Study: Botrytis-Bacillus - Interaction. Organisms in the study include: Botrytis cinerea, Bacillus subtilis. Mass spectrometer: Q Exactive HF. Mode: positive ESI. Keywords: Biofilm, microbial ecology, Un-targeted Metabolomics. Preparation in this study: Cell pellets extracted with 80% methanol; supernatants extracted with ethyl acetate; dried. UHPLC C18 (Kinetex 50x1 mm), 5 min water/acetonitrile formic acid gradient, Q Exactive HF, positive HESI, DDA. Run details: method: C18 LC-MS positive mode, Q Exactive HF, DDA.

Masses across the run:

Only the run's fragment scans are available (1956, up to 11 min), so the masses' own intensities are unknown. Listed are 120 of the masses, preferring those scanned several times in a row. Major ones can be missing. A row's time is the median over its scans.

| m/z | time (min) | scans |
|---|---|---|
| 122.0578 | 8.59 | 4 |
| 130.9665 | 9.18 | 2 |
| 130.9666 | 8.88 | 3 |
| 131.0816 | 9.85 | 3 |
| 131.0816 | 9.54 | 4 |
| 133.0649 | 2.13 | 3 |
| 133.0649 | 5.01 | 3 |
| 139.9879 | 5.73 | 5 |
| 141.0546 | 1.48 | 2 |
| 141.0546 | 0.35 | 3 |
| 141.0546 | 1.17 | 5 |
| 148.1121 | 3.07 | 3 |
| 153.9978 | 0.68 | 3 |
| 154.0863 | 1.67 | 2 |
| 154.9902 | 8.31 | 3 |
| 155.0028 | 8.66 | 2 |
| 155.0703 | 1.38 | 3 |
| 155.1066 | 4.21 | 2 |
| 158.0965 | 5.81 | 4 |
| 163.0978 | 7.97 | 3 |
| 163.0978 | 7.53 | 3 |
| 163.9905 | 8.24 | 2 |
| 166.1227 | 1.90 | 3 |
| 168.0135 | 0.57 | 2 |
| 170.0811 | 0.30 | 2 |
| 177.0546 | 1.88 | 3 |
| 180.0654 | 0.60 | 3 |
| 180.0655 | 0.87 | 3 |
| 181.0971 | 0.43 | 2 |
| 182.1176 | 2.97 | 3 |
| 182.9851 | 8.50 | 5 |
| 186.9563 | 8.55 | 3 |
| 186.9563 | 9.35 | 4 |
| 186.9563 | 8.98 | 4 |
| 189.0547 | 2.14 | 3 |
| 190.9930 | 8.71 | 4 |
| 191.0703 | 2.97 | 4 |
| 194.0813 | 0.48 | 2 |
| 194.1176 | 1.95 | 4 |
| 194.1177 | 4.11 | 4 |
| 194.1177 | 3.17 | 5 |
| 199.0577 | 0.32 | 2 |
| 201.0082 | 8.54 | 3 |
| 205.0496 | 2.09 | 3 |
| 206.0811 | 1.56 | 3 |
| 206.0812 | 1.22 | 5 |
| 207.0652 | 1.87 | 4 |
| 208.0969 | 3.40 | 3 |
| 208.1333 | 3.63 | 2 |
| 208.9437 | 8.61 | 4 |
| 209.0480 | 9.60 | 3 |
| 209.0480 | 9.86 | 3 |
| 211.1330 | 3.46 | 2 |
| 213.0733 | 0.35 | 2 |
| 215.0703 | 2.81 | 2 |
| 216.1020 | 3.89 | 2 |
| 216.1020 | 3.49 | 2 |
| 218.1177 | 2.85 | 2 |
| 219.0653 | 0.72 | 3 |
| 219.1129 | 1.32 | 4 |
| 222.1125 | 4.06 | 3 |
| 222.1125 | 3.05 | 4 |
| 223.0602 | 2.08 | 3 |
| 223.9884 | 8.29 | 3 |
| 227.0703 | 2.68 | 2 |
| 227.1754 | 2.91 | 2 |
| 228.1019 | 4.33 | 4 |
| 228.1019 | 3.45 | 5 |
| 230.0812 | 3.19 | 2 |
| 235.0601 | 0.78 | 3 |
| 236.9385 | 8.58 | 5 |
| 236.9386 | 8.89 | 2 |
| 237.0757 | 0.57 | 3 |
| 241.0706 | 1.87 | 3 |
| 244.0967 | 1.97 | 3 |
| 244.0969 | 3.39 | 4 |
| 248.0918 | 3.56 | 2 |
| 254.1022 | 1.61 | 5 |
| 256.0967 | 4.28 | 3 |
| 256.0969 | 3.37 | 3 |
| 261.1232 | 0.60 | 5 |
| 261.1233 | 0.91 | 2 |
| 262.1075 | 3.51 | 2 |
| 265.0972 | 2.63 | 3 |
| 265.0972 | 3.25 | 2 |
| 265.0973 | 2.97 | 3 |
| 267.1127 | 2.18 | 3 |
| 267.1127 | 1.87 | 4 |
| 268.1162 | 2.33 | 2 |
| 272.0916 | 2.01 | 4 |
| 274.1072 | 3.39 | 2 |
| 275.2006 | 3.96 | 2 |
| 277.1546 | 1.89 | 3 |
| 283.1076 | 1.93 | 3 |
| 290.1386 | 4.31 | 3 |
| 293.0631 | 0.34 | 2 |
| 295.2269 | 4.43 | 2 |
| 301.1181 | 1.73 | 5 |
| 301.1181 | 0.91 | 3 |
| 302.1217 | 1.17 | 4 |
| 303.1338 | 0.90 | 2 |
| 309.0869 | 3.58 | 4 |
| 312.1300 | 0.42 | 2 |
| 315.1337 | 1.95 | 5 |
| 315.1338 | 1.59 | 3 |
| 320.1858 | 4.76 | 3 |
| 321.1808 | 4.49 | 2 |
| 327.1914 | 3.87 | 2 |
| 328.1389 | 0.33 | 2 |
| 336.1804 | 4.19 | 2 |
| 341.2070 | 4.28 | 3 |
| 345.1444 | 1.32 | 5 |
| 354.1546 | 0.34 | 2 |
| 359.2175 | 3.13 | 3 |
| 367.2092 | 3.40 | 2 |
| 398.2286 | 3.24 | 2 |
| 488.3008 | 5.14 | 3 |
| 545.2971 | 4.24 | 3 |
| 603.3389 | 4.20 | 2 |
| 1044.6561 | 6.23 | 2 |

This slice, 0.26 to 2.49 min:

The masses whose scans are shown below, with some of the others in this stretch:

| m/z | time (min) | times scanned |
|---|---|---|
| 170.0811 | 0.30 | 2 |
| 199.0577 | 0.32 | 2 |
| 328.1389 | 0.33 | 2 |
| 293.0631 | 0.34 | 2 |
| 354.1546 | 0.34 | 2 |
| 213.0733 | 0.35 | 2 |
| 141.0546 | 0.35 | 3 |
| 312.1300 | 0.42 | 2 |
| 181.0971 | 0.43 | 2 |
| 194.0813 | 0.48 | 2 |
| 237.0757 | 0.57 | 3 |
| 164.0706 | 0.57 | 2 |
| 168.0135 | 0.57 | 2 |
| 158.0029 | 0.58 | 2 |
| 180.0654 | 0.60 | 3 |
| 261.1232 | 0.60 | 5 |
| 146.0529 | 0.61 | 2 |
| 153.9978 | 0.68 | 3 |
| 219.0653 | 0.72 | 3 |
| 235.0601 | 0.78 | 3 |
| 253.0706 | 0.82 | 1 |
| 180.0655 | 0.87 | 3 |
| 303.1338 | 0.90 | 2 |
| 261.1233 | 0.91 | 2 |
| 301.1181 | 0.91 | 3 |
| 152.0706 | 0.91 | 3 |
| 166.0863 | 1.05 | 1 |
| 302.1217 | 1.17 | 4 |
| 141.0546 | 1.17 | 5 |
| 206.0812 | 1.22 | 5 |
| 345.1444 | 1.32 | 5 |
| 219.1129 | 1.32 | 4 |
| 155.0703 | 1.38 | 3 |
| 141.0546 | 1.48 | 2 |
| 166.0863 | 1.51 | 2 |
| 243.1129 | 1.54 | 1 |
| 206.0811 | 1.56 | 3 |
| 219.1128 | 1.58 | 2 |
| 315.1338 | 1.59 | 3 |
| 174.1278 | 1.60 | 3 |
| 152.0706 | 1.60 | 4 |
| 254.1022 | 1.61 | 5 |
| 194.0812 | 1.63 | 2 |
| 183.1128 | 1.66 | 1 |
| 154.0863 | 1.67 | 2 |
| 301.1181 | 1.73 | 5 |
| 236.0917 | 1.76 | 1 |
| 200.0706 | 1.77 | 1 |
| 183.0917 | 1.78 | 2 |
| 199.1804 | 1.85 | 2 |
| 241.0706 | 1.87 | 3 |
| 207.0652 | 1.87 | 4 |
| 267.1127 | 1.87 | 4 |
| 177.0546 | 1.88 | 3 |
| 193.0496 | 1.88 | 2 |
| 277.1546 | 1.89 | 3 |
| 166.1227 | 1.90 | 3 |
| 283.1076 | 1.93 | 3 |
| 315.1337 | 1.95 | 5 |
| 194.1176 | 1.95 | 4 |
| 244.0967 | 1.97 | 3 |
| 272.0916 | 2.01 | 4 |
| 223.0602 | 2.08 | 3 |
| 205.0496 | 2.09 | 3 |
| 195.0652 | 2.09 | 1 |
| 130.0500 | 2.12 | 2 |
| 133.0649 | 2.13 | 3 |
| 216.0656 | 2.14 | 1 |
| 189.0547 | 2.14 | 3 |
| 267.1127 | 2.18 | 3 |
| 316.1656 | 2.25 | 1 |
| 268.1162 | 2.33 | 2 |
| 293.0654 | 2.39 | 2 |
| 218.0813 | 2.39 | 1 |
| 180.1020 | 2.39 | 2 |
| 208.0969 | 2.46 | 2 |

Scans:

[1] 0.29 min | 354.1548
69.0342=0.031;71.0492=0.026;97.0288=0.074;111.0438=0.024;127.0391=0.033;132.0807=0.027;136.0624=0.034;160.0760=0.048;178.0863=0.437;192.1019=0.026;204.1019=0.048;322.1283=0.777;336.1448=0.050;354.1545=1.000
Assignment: Composition C17H24NO7+; not identified further.
Peaks: m/z 97.0288 C5H5O2+; m/z 127.0391 C6H7O3+; m/z 160.0760 C10H10NO+ loss of C7H14O6; m/z 178.0863 C10H12NO2+ loss of C7H12O5; m/z 204.1019 C12H14NO2+ loss of C5H10O5; m/z 322.1283 C16H20NO6+ loss of CH4O; m/z 336.1448 C17H22NO6+ loss of H2O; m/z 354.1545 C17H24NO7+ precursor

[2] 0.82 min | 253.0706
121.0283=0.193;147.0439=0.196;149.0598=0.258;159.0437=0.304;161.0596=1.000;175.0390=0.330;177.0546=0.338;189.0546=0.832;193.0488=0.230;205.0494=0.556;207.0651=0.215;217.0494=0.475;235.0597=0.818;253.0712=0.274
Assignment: C12H13O6+; most likely C12H12O6 as [M+H]+. No structure assigned.
Peaks: m/z 121.0283 C7H5O2+ loss of C5H8O4; m/z 147.0439 C9H7O2+ loss of C3H6O4; m/z 149.0598 C9H9O2+ loss of C3H4O4; m/z 159.0437 C10H7O2+ loss of C2H6O4; m/z 161.0596 C10H9O2+ loss of C2H4O4; m/z 175.0390 C10H7O3+ loss of C2H6O3; m/z 177.0546 C10H9O3+ loss of C2H4O3; m/z 189.0546 C11H9O3+ loss of CH2O2 + H2O; m/z 205.0494 C11H9O4+ loss of CH4O2; m/z 207.0651 C11H11O4+ loss of CH2O2; m/z 217.0494 C12H9O4+ loss of 2 H2O; m/z 235.0597 C12H11O5+ loss of H2O; m/z 253.0712 C12H13O6+ precursor

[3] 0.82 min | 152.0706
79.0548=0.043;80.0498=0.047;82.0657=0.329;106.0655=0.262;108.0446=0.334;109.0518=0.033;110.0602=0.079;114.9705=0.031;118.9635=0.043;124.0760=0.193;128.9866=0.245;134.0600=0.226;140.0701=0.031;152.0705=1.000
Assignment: Composition C8H10NO2+; not identified further. May be an in-source fragment.
Peaks: m/z 79.0548 C6H7+ loss of C2H3NO2; m/z 80.0498 C5H6N+ loss of C3H4O2; m/z 82.0657 C5H8N+ loss of C3H2O2; m/z 106.0655 C7H8N+ loss of CH2O2; m/z 108.0446 C6H6NO+ loss of C2H4O; m/z 109.0518 C6H7NO+•; m/z 110.0602 C6H8NO+ loss of C2H2O; m/z 124.0760 C7H10NO+ loss of CO; m/z 134.0600 C8H8NO+ loss of H2O; m/z 152.0705 C8H10NO2+ precursor

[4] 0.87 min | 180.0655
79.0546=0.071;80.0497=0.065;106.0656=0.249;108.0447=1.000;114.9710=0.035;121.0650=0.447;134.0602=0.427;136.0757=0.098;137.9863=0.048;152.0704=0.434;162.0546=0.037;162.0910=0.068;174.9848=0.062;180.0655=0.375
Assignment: Composition C9H10NO3+; not identified further.
Ranked candidates: 2-[2-formyl-5-(hydroxymethyl)pyrrol-1-yl]propanoic acid, CC(C(=O)O)n1c(C=O)ccc1CO as [M+H-H2O]+ (in silico): 15%; CC1C(=O)OCc2ccc(C=O)n21 as [M+H]+: 12%; none of these: 73%
Peaks: m/z 79.0546 C6H7+ loss of C3H3NO3; m/z 80.0497 C5H6N+ loss of C4H4O3; m/z 106.0656 C7H8N+ loss of C2H2O3; m/z 108.0447 C6H6NO+ loss of C3H4O2; m/z 121.0650 C8H9O+ loss of CHNO2; m/z 134.0602 C8H8NO+ loss of CH2O2; m/z 136.0757 C8H10NO+ loss of CO2; m/z 152.0704 C8H10NO2+ loss of CO; m/z 180.0655 C9H10NO3+ precursor

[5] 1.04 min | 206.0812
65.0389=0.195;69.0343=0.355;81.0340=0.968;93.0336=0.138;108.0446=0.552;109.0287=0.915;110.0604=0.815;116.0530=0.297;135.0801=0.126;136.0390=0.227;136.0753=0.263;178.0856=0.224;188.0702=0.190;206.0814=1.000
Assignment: Composition C11H12NO3+; not identified further.
Ranked candidates for C11H11NO3 [M+H]+: 1-(4-hydroxyphenyl)-3-methylpyrrolidine-2,5-dione, CC1CC(=O)N(c2ccc(O)cc2)C1=O: 16%; 1-(4-hydroxyphenyl)piperidine-2,6-dione, O=C1CCCC(=O)N1c1ccc(O)cc1: 3%; none of these: 81%
Peaks: m/z 65.0389 C5H5+ loss of C6H7NO3; m/z 69.0343 C4H5O+ loss of C7H7NO2; m/z 81.0340 C5H5O+ loss of C6H7NO2; m/z 93.0336 C6H5O+ loss of C5H7NO2; m/z 108.0446 C6H6NO+ loss of C5H6O2; m/z 109.0287 C6H5O2+ loss of C5H7NO; m/z 110.0604 C6H8NO+ loss of C5H4O2; m/z 135.0801 C9H11O+ loss of C2HNO2; m/z 136.0390 C7H6NO2+ loss of C4H6O; m/z 136.0753 C8H10NO+ loss of C3H2O2; m/z 178.0856 C10H12NO2+ loss of CO; m/z 188.0702 C11H10NO2+ loss of H2O; m/z 206.0814 C11H12NO3+ precursor

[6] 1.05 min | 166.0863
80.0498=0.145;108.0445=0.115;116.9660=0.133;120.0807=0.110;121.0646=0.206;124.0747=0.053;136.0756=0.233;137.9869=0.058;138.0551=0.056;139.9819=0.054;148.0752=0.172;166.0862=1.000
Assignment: Composition C9H12NO2+; not identified further.
Peaks: m/z 80.0498 C5H6N+ loss of C4H6O2; m/z 108.0445 C6H6NO+ loss of C3H6O; m/z 120.0807 C8H10N+ loss of CH2O2; m/z 121.0646 C8H9O+ loss of CH3NO; m/z 136.0756 C8H10NO+ loss of CH2O; m/z 138.0551 C7H8NO2+ loss of C2H4; m/z 148.0752 C9H10NO+ loss of H2O; m/z 166.0862 C9H12NO2+ precursor

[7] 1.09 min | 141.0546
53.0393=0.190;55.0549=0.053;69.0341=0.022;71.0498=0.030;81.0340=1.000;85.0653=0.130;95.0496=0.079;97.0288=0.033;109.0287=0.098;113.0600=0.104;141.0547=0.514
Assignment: C7H9O3+; most likely C7H8O3 as [M+H]+. No structure assigned.
Ranked candidates for C7H8O3 [M+H]+: COCc1ccc(C=O)o1: 15%; 4-methoxycyclohex-4-ene-1,2-dione, COC1=CCC(=O)C(=O)C1: 4%; 4-methoxycyclohex-4-ene-1,3-dione, COC1=CCC(=O)CC1=O: 3%; none of these: 78%
Peaks: m/z 53.0393 C4H5+ loss of C3H4O3; m/z 55.0549 C4H7+ loss of C3H2O3; m/z 81.0340 C5H5O+ loss of C2H4O2; m/z 85.0653 C5H9O+ loss of C2O2; m/z 95.0496 C6H7O+ loss of CH2O2; m/z 109.0287 C6H5O2+ loss of CH4O; m/z 113.0600 C6H9O2+ loss of CO; m/z 141.0547 C7H9O3+ precursor

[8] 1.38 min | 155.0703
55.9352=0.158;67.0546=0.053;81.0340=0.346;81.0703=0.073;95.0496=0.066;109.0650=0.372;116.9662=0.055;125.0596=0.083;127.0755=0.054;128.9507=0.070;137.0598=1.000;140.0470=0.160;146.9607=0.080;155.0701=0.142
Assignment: C8H11O3+; most likely C8H10O3 as [M+H]+. No structure assigned.
Peaks: m/z 67.0546 C5H7+ loss of C3H4O3; m/z 81.0340 C5H5O+ loss of C3H6O2; m/z 81.0703 C6H9+ loss of C2H2O3; m/z 95.0496 C6H7O+ loss of C2H4O2; m/z 109.0650 C7H9O+ loss of CH2O2; m/z 125.0596 C7H9O2+ loss of CH2O; m/z 127.0755 C7H11O2+ loss of CO; m/z 137.0598 C8H9O2+ loss of H2O; m/z 140.0470 C7H8O3+•; m/z 155.0701 C8H11O3+ precursor

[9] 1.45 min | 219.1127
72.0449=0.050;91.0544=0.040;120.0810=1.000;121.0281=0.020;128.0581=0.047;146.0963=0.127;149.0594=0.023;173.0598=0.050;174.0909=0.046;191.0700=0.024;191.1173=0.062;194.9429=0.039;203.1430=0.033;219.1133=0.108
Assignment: Composition C12H15N2O2+; not identified further. Class: Carboxylic acids and derivatives.
Ranked candidates for C12H14N2O2 [M+H]+: Cyclo(L-Phe-Ala), CC1NC(=O)C(Cc2ccccc2)NC1=O: 46%; none of these: 54%
Peaks: m/z 72.0449 C3H6NO+ loss of C9H9NO; m/z 120.0810 C8H10N+ loss of C4H5NO2; m/z 146.0963 C10H12N+ loss of C2H3NO2; m/z 173.0598 C11H9O2+ loss of CH6N2; m/z 174.0909 C11H12NO+ loss of CH3NO; m/z 191.1173 C11H15N2O+ loss of CO; m/z 219.1133 C12H15N2O2+ precursor

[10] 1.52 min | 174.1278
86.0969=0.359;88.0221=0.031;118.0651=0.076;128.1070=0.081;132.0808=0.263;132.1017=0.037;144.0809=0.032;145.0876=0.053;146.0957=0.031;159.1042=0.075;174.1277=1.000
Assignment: Composition C12H16N+; not identified further.
Ranked candidates for C12H15N [M+H]+: 2,2,4-Trimethyl-1,2-dihydroquinoline, CC1=CC(C)(C)Nc2ccccc21: 36%; none of these: 64%
Peaks: m/z 86.0969 C5H12N+ loss of C7H4; m/z 118.0651 C8H8N+ loss of C4H8; m/z 132.0808 C9H10N+ loss of C3H6; m/z 144.0809 C10H10N+ loss of C2H6; m/z 146.0957 C10H12N+ loss of C2H4; m/z 159.1042 C11H13N+•; m/z 174.1277 C12H16N+ precursor

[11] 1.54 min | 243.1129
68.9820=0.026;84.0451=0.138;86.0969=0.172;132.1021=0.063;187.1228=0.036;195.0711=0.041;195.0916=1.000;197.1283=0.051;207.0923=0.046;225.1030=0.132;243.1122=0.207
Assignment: C14H15N2O2+; most likely C14H14N2O2 as [M+H]+. No structure assigned.
Ranked candidates for C14H14N2O2 [M+H]+: Fusarindole C, OCCC(O)c1nccc2c1[nH]c1ccccc12: 48%; [3-(hydroxymethyl)-9-methylpyrido[3,4-b]indol-4-yl]methanol, Cn1c2ccccc2c2c(CO)c(CO)ncc21: 3%; none of these: 49%
Peaks: m/z 84.0451 C4H6NO+ loss of C10H9NO; m/z 195.0916 C13H11N2+ loss of CH4O2; m/z 207.0923 C14H11N2+ loss of 2 H2O; m/z 225.1030 C14H13N2O+ loss of H2O; m/z 243.1122 C14H15N2O2+ precursor

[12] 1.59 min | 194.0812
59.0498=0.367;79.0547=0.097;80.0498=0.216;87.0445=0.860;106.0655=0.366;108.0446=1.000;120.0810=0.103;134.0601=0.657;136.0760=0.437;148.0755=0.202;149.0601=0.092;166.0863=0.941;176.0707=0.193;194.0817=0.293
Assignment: Composition C10H12NO3+; not identified further.
Ranked candidates: 4-[2-formyl-5-(hydroxymethyl)pyrrol-1-yl]butanoic acid, O=Cc1ccc(CO)n1CCCC(=O)O as [M+H-H2O]+: 19%; CCC1C(=O)OCc2ccc(C=O)n21 as [M+H]+: 4%; none of these: 77%
Peaks: m/z 59.0498 C3H7O+ loss of C7H5NO2; m/z 79.0547 C6H7+ loss of C4H5NO3; m/z 80.0498 C5H6N+ loss of C5H6O3; m/z 87.0445 C4H7O2+ loss of C6H5NO; m/z 106.0655 C7H8N+ loss of C3H4O3; m/z 108.0446 C6H6NO+ loss of C4H6O2; m/z 120.0810 C8H10N+ loss of C2H2O3; m/z 134.0601 C8H8NO+ loss of C2H4O2; m/z 136.0760 C8H10NO+ loss of C2H2O2; m/z 148.0755 C9H10NO+ loss of CH2O2; m/z 149.0601 C9H9O2+ loss of CH3NO; m/z 166.0863 C9H12NO2+ loss of CO; m/z 176.0707 C10H10NO2+ loss of H2O; m/z 194.0817 C10H12NO3+ precursor

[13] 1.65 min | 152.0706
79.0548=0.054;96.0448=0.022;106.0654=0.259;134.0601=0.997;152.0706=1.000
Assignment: C8H10NO2+; most likely C8H9NO2 as [M+H]+. No structure assigned.
Peaks: m/z 79.0548 C6H7+ loss of C2H3NO2; m/z 106.0654 C7H8N+ loss of CH2O2; m/z 134.0601 C8H8NO+ loss of H2O; m/z 152.0706 C8H10NO2+ precursor

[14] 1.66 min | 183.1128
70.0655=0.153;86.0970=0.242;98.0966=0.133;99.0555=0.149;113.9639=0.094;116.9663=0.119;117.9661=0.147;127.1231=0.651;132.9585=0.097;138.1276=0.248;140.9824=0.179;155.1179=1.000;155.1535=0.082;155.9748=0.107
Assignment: Composition C9H15N2O2+; not identified further. Class: Carboxylic acids and derivatives.
Ranked candidates for C9H14N2O2 [M+H]+: Cyclo(dehydroala-Leu), C=C1NC(=O)C(CC(C)C)NC1=O: 22%; Cyclo-(dehydroAla-Ile), C=C1NC(=O)C(C(C)CC)NC1=O: 4%; none of these: 74%
Peaks: m/z 70.0655 C4H8N+ loss of C5H7NO2; m/z 86.0970 C5H12N+ loss of C4H3NO2; m/z 98.0966 C6H12N+ loss of C3H3NO2; m/z 99.0555 C4H7N2O+ loss of C5H8O; m/z 127.1231 C7H15N2+ loss of C2O2; m/z 155.1179 C8H15N2O+ loss of CO

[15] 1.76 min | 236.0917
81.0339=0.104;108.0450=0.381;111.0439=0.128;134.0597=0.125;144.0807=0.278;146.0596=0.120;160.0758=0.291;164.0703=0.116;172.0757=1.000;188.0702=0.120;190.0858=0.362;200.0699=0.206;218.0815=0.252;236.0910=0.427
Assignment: Composition C12H14NO4+; not identified further.
Peaks: m/z 81.0339 C5H5O+ loss of C7H9NO3; m/z 108.0450 C6H6NO+ loss of C6H8O3; m/z 111.0439 C6H7O2+ loss of C6H7NO2; m/z 134.0597 C8H8NO+ loss of C4H6O3; m/z 144.0807 C10H10N+ loss of C2H4O4; m/z 146.0596 C9H8NO+ loss of C3H6O3; m/z 160.0758 C10H10NO+ loss of C2H4O3; m/z 164.0703 C9H10NO2+ loss of C3H4O2; m/z 172.0757 C11H10NO+ loss of CH2O2 + H2O; m/z 188.0702 C11H10NO2+ loss of CH4O2; m/z 190.0858 C11H12NO2+ loss of CH2O2; m/z 218.0815 C12H12NO3+ loss of H2O; m/z 236.0910 C12H14NO4+ precursor

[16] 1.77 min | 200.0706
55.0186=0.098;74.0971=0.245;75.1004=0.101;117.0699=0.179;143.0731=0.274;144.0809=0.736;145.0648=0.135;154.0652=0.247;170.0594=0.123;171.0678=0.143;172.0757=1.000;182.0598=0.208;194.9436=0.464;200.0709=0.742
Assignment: Composition C12H10NO2+; not identified further.
Peaks: m/z 55.0186 C3H3O+ loss of C9H7NO; m/z 117.0699 C9H9+ loss of C3HNO2; m/z 143.0731 C10H9N+•; m/z 144.0809 C10H10N+ loss of C2O2; m/z 145.0648 C10H9O+ loss of C2HNO; m/z 154.0652 C11H8N+ loss of CH2O2; m/z 170.0594 C11H8NO+ loss of CH2O; m/z 171.0678 C11H9NO+•; m/z 172.0757 C11H10NO+ loss of CO; m/z 182.0598 C12H8NO+ loss of H2O; m/z 200.0709 C12H10NO2+ precursor

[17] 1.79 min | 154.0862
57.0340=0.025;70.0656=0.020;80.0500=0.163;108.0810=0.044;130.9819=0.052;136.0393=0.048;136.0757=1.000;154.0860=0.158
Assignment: C8H12NO2+; most likely C8H11NO2 as [M+H]+. No structure assigned.
Ranked candidates for C8H11NO2 [M+H]+: 1-[5-(hydroxymethyl)-1H-pyrrol-2-yl]propan-1-one, CCC(=O)c1ccc(CO)[nH]1: 7%; 4-(1H-pyrrol-2-yl)butanoic acid, O=C(O)CCCc1ccc[nH]1: 4%; none of these: 89%
Peaks: m/z 80.0500 C5H6N+ loss of C3H6O2; m/z 108.0810 C7H10N+ loss of CH2O2; m/z 136.0757 C8H10NO+ loss of H2O; m/z 154.0860 C8H12NO2+ precursor

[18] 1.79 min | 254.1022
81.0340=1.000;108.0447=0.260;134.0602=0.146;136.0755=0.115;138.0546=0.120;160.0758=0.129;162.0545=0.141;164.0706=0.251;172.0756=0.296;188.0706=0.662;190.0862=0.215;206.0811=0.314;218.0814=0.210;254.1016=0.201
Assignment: C12H16NO5+; most likely C12H15NO5 as [M+H]+. No structure assigned.
Ranked candidates for C12H15NO5 [M+H]+: O=Cc1ccc2n1CC1(CC(O)C(CO)O1)OC2: 27%; O=Cc1ccc2n1CC1(CC(O)C(O)CO1)OC2: 15%; O=Cc1ccc2n1CC1(CC2)OC(O)C(CO)O1: 5%; none of these: 53%
Peaks: m/z 81.0340 C5H5O+ loss of C7H11NO4; m/z 108.0447 C6H6NO+ loss of C6H10O4; m/z 134.0602 C8H8NO+ loss of C4H8O4; m/z 136.0755 C8H10NO+ loss of C4H6O4; m/z 138.0546 C7H8NO2+ loss of C5H8O3; m/z 160.0758 C10H10NO+ loss of C2H6O4; m/z 162.0545 C9H8NO2+ loss of C3H8O3; m/z 164.0706 C9H10NO2+ loss of C3H6O3; m/z 172.0756 C11H10NO+; m/z 188.0706 C11H10NO2+; m/z 190.0862 C11H12NO2+ loss of CH2O2 + H2O; m/z 206.0811 C11H12NO3+ loss of CH4O2; m/z 218.0814 C12H12NO3+ loss of 2 H2O; m/z 254.1016 C12H16NO5+ precursor

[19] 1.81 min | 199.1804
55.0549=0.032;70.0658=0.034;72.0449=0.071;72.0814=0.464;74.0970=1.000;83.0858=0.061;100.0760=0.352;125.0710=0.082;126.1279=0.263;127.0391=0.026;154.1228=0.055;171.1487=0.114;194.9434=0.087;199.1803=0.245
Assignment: C11H23N2O+; most likely C11H22N2O as [M+H]+. No structure assigned. Class: Organic carbonic acids and derivatives.
Ranked candidates for C11H22N2O [M+H]+: 3-cyclohexyl-1,1-diethylurea, CCN(CC)C(=O)NC1CCCCC1: 41%; none of these: 59%
Peaks: m/z 72.0449 C3H6NO+ loss of C8H17N; m/z 72.0814 C4H10N+ loss of C7H13NO; m/z 74.0970 C4H12N+ loss of C7H11NO; m/z 83.0858 C6H11+ loss of C5H12N2O; m/z 100.0760 C5H10NO+ loss of C6H13N; m/z 126.1279 C8H16N+ loss of C3H7NO; m/z 154.1228 C9H16NO+ loss of C2H7N; m/z 171.1487 C9H19N2O+ loss of C2H4; m/z 199.1803 C11H23N2O+ precursor

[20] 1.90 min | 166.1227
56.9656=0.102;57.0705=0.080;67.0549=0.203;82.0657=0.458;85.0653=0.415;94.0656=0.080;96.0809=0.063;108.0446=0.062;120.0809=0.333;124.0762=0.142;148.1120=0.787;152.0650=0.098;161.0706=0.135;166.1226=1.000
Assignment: Composition C10H16NO+; not identified further.
Peaks: m/z 57.0705 C4H9+ loss of C6H7NO; m/z 67.0549 C5H7+ loss of C5H9NO; m/z 82.0657 C5H8N+ loss of C5H8O; m/z 85.0653 C5H9O+ loss of C5H7N; m/z 94.0656 C6H8N+ loss of C4H8O; m/z 96.0809 C6H10N+ loss of C4H6O; m/z 108.0446 C6H6NO+ loss of C4H10; m/z 120.0809 C8H10N+ loss of C2H6O; m/z 124.0762 C7H10NO+ loss of C3H6; m/z 148.1120 C10H14N+ loss of H2O; m/z 166.1226 C10H16NO+ precursor

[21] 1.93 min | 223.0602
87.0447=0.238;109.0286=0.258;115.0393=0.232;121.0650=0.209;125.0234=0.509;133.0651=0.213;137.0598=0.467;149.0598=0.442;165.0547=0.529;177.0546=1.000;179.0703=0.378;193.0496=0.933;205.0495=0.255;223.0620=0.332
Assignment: Composition C11H11O5+; not identified further.
Peaks: m/z 87.0447 C4H7O2+ loss of C7H4O3; m/z 109.0286 C6H5O2+ loss of C5H6O3; m/z 115.0393 C5H7O3+ loss of C6H4O2; m/z 121.0650 C8H9O+ loss of C3H2O4; m/z 125.0234 C6H5O3+ loss of C5H6O2; m/z 133.0651 C9H9O+ loss of C2H2O4; m/z 137.0598 C8H9O2+ loss of C3H2O3; m/z 149.0598 C9H9O2+ loss of C2H2O3; m/z 165.0547 C9H9O3+ loss of C2H2O2; m/z 177.0546 C10H9O3+ loss of CH2O2; m/z 179.0703 C10H11O3+ loss of CO2; m/z 193.0496 C10H9O4+ loss of CH2O; m/z 205.0495 C11H9O4+ loss of H2O; m/z 223.0620 C11H11O5+ precursor

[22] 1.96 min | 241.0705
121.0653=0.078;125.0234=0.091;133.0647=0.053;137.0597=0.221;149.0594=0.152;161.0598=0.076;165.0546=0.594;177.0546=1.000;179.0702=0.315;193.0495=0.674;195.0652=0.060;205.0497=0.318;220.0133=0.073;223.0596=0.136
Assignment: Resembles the [M+H]+ spectrum of Asperochrin F (CC1OC(=O)c2c(ccc(O)c2O)C1O, m/z 211.0601); the precursor differs by +CH2O. Likely C11H12O6, observed as [M+H]+. Treat the relationship as a lead only.
Peaks: m/z 121.0653 C8H9O+ loss of C3H4O5; m/z 137.0597 C8H9O2+ loss of C3H4O4; m/z 149.0594 C9H9O2+ loss of C2H4O4; m/z 165.0546 C9H9O3+ loss of C2H4O3; m/z 177.0546 C10H9O3+ loss of CH2O2 + H2O; m/z 193.0495 C10H9O4+ loss of CH4O2; m/z 195.0652 C10H11O4+ loss of CH2O2; m/z 205.0497 C11H9O4+ loss of 2 H2O; m/z 223.0596 C11H11O5+ loss of H2O

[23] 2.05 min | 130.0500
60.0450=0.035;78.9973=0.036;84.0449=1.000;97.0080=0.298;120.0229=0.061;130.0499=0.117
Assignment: C5H8NO3+; most likely C5H7NO3 as [M+H]+. No structure assigned.
Ranked candidates for C5H7NO3 [M+H]+: Pyroglutamic acid, O=C1CCC(C(=O)O)N1: 11%; none of these: 89%
Peaks: m/z 84.0449 C4H6NO+ loss of CH2O2; m/z 130.0499 C5H8NO3+ precursor

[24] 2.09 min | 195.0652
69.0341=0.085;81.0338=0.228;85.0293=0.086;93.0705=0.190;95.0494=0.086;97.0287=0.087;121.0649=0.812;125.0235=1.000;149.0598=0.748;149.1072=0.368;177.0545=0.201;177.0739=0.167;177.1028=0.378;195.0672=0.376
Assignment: Composition C10H11O4+; not identified further.
Peaks: m/z 69.0341 C4H5O+ loss of C6H6O3; m/z 81.0338 C5H5O+ loss of C5H6O3; m/z 85.0293 C4H5O2+ loss of C6H6O2; m/z 93.0705 C7H9+ loss of C3H2O4; m/z 95.0494 C6H7O+ loss of C4H4O3; m/z 97.0287 C5H5O2+ loss of C5H6O2; m/z 121.0649 C8H9O+ loss of C2H2O3; m/z 125.0235 C6H5O3+ loss of C4H6O; m/z 149.0598 C9H9O2+ loss of CH2O2; m/z 177.0545 C10H9O3+ loss of H2O; m/z 195.0672 C10H11O4+ precursor

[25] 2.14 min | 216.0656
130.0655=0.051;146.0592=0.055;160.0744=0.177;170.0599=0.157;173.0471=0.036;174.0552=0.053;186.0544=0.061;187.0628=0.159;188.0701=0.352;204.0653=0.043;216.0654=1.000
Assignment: C12H10NO3+; most likely C12H9NO3 as [M+H]+. No structure assigned.
Peaks: m/z 130.0655 C9H8N+ loss of C3H2O3; m/z 170.0599 C11H8NO+ loss of CH2O2; m/z 173.0471 C10H7NO2+•; m/z 174.0552 C10H8NO2+ loss of C2H2O; m/z 186.0544 C11H8NO2+ loss of CH2O; m/z 187.0628 C11H9NO2+•; m/z 188.0701 C11H10NO2+ loss of CO; m/z 216.0654 C12H10NO3+ precursor

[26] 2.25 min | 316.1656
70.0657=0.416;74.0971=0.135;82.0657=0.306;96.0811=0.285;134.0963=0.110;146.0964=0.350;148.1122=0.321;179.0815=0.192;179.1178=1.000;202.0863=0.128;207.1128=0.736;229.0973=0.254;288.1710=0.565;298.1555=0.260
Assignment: C17H22N3O3+; most likely C17H21N3O3 as [M+H]+. No structure assigned.
Peaks: m/z 70.0657 C4H8N+; m/z 74.0971 C4H12N+; m/z 82.0657 C5H8N+; m/z 96.0811 C6H10N+; m/z 134.0963 C9H12N+ loss of C8H10N2O3; m/z 146.0964 C10H12N+ loss of C7H10N2O3; m/z 148.1122 C10H14N+ loss of C7H8N2O3; m/z 179.0815 C9H11N2O2+ loss of C8H11NO; m/z 179.1178 C10H15N2O+ loss of C7H7NO2; m/z 202.0863 C12H12NO2+ loss of C5H10N2O; m/z 207.1128 C11H15N2O2+ loss of C6H7NO; m/z 229.0973 C13H13N2O2+ loss of C4H9NO; m/z 288.1710 C16H22N3O2+ loss of CO; m/z 298.1555 C17H20N3O2+ loss of H2O

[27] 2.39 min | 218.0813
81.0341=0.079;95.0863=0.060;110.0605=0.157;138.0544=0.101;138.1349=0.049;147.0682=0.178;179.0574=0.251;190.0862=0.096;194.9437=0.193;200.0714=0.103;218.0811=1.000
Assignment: Composition C12H12NO3+; not identified further.
Ranked candidates for C12H11NO3 [M+H]+: N-(1,3-benzodioxol-5-yl)pent-4-ynamide, C#CCCC(=O)Nc1ccc2c(c1)OCO2: 19%; none of these: 81%
Peaks: m/z 81.0341 C5H5O+ loss of C7H7NO2; m/z 110.0605 C6H8NO+ loss of C6H4O2; m/z 138.0544 C7H8NO2+ loss of C5H4O; m/z 147.0682 C9H9NO+•; m/z 179.0574 C9H9NO3+•; m/z 190.0862 C11H12NO2+ loss of CO; m/z 200.0714 C12H10NO2+ loss of H2O; m/z 218.0811 C12H12NO3+ precursor

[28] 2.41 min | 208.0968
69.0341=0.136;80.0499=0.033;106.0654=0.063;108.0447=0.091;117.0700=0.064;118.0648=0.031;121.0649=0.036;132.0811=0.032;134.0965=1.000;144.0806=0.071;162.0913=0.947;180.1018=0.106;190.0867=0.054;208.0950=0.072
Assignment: Composition C11H14NO3+; not identified further.
Peaks: m/z 69.0341 C4H5O+ loss of C7H9NO2; m/z 106.0654 C7H8N+ loss of C4H6O3; m/z 108.0447 C6H6NO+ loss of C5H8O2; m/z 117.0700 C9H9+ loss of C2H5NO3; m/z 134.0965 C9H12N+ loss of C2H2O3; m/z 144.0806 C10H10N+ loss of CH2O2 + H2O; m/z 162.0913 C10H12NO+ loss of CH2O2; m/z 180.1018 C10H14NO2+ loss of CO; m/z 190.0867 C11H12NO2+ loss of H2O; m/z 208.0950 C11H14NO3+ precursor

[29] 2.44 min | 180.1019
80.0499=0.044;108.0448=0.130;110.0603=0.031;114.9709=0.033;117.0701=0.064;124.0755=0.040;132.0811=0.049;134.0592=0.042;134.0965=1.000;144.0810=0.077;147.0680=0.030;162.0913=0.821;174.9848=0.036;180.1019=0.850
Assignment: C10H14NO2+; most likely C10H13NO2 as [M+H]+. No structure assigned.
Peaks: m/z 80.0499 C5H6N+ loss of C5H8O2; m/z 108.0448 C6H6NO+ loss of C4H8O; m/z 117.0701 C9H9+ loss of CH5NO2; m/z 124.0755 C7H10NO+ loss of C3H4O; m/z 132.0811 C9H10N+ loss of CH4O2; m/z 134.0965 C9H12N+ loss of CH2O2; m/z 144.0810 C10H10N+ loss of 2 H2O; m/z 162.0913 C10H12NO+ loss of H2O; m/z 180.1019 C10H14NO2+ precursor

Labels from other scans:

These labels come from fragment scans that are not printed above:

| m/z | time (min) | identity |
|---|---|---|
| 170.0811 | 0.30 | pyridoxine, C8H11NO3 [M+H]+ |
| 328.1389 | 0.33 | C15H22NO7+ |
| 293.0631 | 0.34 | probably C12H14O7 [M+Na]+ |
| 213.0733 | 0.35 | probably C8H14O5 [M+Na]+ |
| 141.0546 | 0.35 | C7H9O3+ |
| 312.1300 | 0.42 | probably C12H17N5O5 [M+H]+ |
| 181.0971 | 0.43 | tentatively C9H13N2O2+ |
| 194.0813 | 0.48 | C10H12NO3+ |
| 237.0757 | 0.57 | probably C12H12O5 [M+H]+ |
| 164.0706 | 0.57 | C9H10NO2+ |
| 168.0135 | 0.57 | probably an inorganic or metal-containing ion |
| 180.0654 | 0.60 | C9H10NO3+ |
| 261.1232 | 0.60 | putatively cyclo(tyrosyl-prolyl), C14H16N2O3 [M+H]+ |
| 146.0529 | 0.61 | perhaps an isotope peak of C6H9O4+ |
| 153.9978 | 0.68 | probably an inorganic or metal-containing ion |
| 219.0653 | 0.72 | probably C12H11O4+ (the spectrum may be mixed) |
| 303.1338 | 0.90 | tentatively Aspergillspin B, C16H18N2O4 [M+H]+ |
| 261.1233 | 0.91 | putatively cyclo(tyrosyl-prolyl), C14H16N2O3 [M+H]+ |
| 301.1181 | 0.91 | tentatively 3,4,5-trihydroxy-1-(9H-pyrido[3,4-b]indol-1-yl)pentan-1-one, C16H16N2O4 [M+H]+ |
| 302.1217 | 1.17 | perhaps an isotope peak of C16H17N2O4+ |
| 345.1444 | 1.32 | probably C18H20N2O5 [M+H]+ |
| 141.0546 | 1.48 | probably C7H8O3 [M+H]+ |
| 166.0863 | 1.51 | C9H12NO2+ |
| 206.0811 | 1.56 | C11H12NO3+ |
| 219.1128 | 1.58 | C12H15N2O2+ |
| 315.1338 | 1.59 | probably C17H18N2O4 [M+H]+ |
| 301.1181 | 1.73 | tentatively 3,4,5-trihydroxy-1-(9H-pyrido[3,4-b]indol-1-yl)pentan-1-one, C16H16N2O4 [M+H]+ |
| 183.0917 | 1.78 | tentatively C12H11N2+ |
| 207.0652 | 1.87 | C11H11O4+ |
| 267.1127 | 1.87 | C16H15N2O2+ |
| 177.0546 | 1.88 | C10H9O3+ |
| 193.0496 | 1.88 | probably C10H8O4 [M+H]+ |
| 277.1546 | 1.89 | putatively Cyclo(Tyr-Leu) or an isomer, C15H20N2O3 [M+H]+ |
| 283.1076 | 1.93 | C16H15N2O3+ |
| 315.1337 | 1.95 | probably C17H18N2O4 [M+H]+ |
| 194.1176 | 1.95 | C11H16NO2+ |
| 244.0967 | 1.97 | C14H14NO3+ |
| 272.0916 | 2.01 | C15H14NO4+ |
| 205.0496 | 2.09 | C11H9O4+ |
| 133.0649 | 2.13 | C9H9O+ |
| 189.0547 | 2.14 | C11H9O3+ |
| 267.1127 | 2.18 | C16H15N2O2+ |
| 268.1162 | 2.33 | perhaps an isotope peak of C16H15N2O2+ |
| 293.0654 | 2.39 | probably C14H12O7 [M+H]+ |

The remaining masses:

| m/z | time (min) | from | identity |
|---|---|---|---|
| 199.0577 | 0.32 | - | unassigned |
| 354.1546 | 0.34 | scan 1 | C17H24NO7+ |
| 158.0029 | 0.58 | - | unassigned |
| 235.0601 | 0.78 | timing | probably [M+H-H2O]+ of the molecule that gives 253.0706 (C12H12O6) |
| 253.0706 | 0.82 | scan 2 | probably C12H12O6 [M+H]+ |
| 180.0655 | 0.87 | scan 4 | C9H10NO3+ |
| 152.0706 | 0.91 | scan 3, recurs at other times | C8H10NO2+ (perhaps background, or a peak's tail) |
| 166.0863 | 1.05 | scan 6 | C9H12NO2+ |
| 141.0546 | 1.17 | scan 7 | probably C7H8O3 [M+H]+ |
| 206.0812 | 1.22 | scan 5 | C11H12NO3+ |
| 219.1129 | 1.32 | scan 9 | C12H15N2O2+ |
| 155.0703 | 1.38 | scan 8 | probably C8H10O3 [M+H]+ |
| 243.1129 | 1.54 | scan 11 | probably C14H14N2O2 [M+H]+ |
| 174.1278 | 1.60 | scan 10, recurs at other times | C12H16N+ (perhaps background, or a peak's tail) |
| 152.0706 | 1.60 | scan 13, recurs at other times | probably C8H9NO2 [M+H]+ (perhaps background, or a peak's tail) |
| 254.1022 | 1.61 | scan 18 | probably C12H15NO5 [M+H]+ |
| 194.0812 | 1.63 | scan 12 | C10H12NO3+ |
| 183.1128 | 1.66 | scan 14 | C9H15N2O2+ |
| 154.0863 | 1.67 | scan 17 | probably C8H11NO2 [M+H]+ |
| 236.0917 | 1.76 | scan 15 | C12H14NO4+ |
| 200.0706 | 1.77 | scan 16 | C12H10NO2+ |
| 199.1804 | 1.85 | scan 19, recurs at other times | probably C11H22N2O [M+H]+ (perhaps background, or a peak's tail) |
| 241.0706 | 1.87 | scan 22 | probably C11H12O6 [M+H]+ |
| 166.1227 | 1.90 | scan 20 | C10H16NO+ |
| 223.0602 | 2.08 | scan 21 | C11H11O5+ |
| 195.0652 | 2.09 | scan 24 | C10H11O4+ |
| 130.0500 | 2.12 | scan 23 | probably C5H7NO3 [M+H]+ |
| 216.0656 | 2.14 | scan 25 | probably C12H9NO3 [M+H]+ |
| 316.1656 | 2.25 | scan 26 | probably C17H21N3O3 [M+H]+ |
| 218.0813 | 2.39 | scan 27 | C12H12NO3+ |
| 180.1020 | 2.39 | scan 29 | probably C10H13NO2 [M+H]+ |
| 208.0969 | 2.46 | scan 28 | C11H14NO3+ |

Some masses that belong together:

- At 0.82 min, 2 masses probably come from one molecule, C12H12O6: 253.0706 [M+H]+ and 235.0601 [M+H-H2O]+.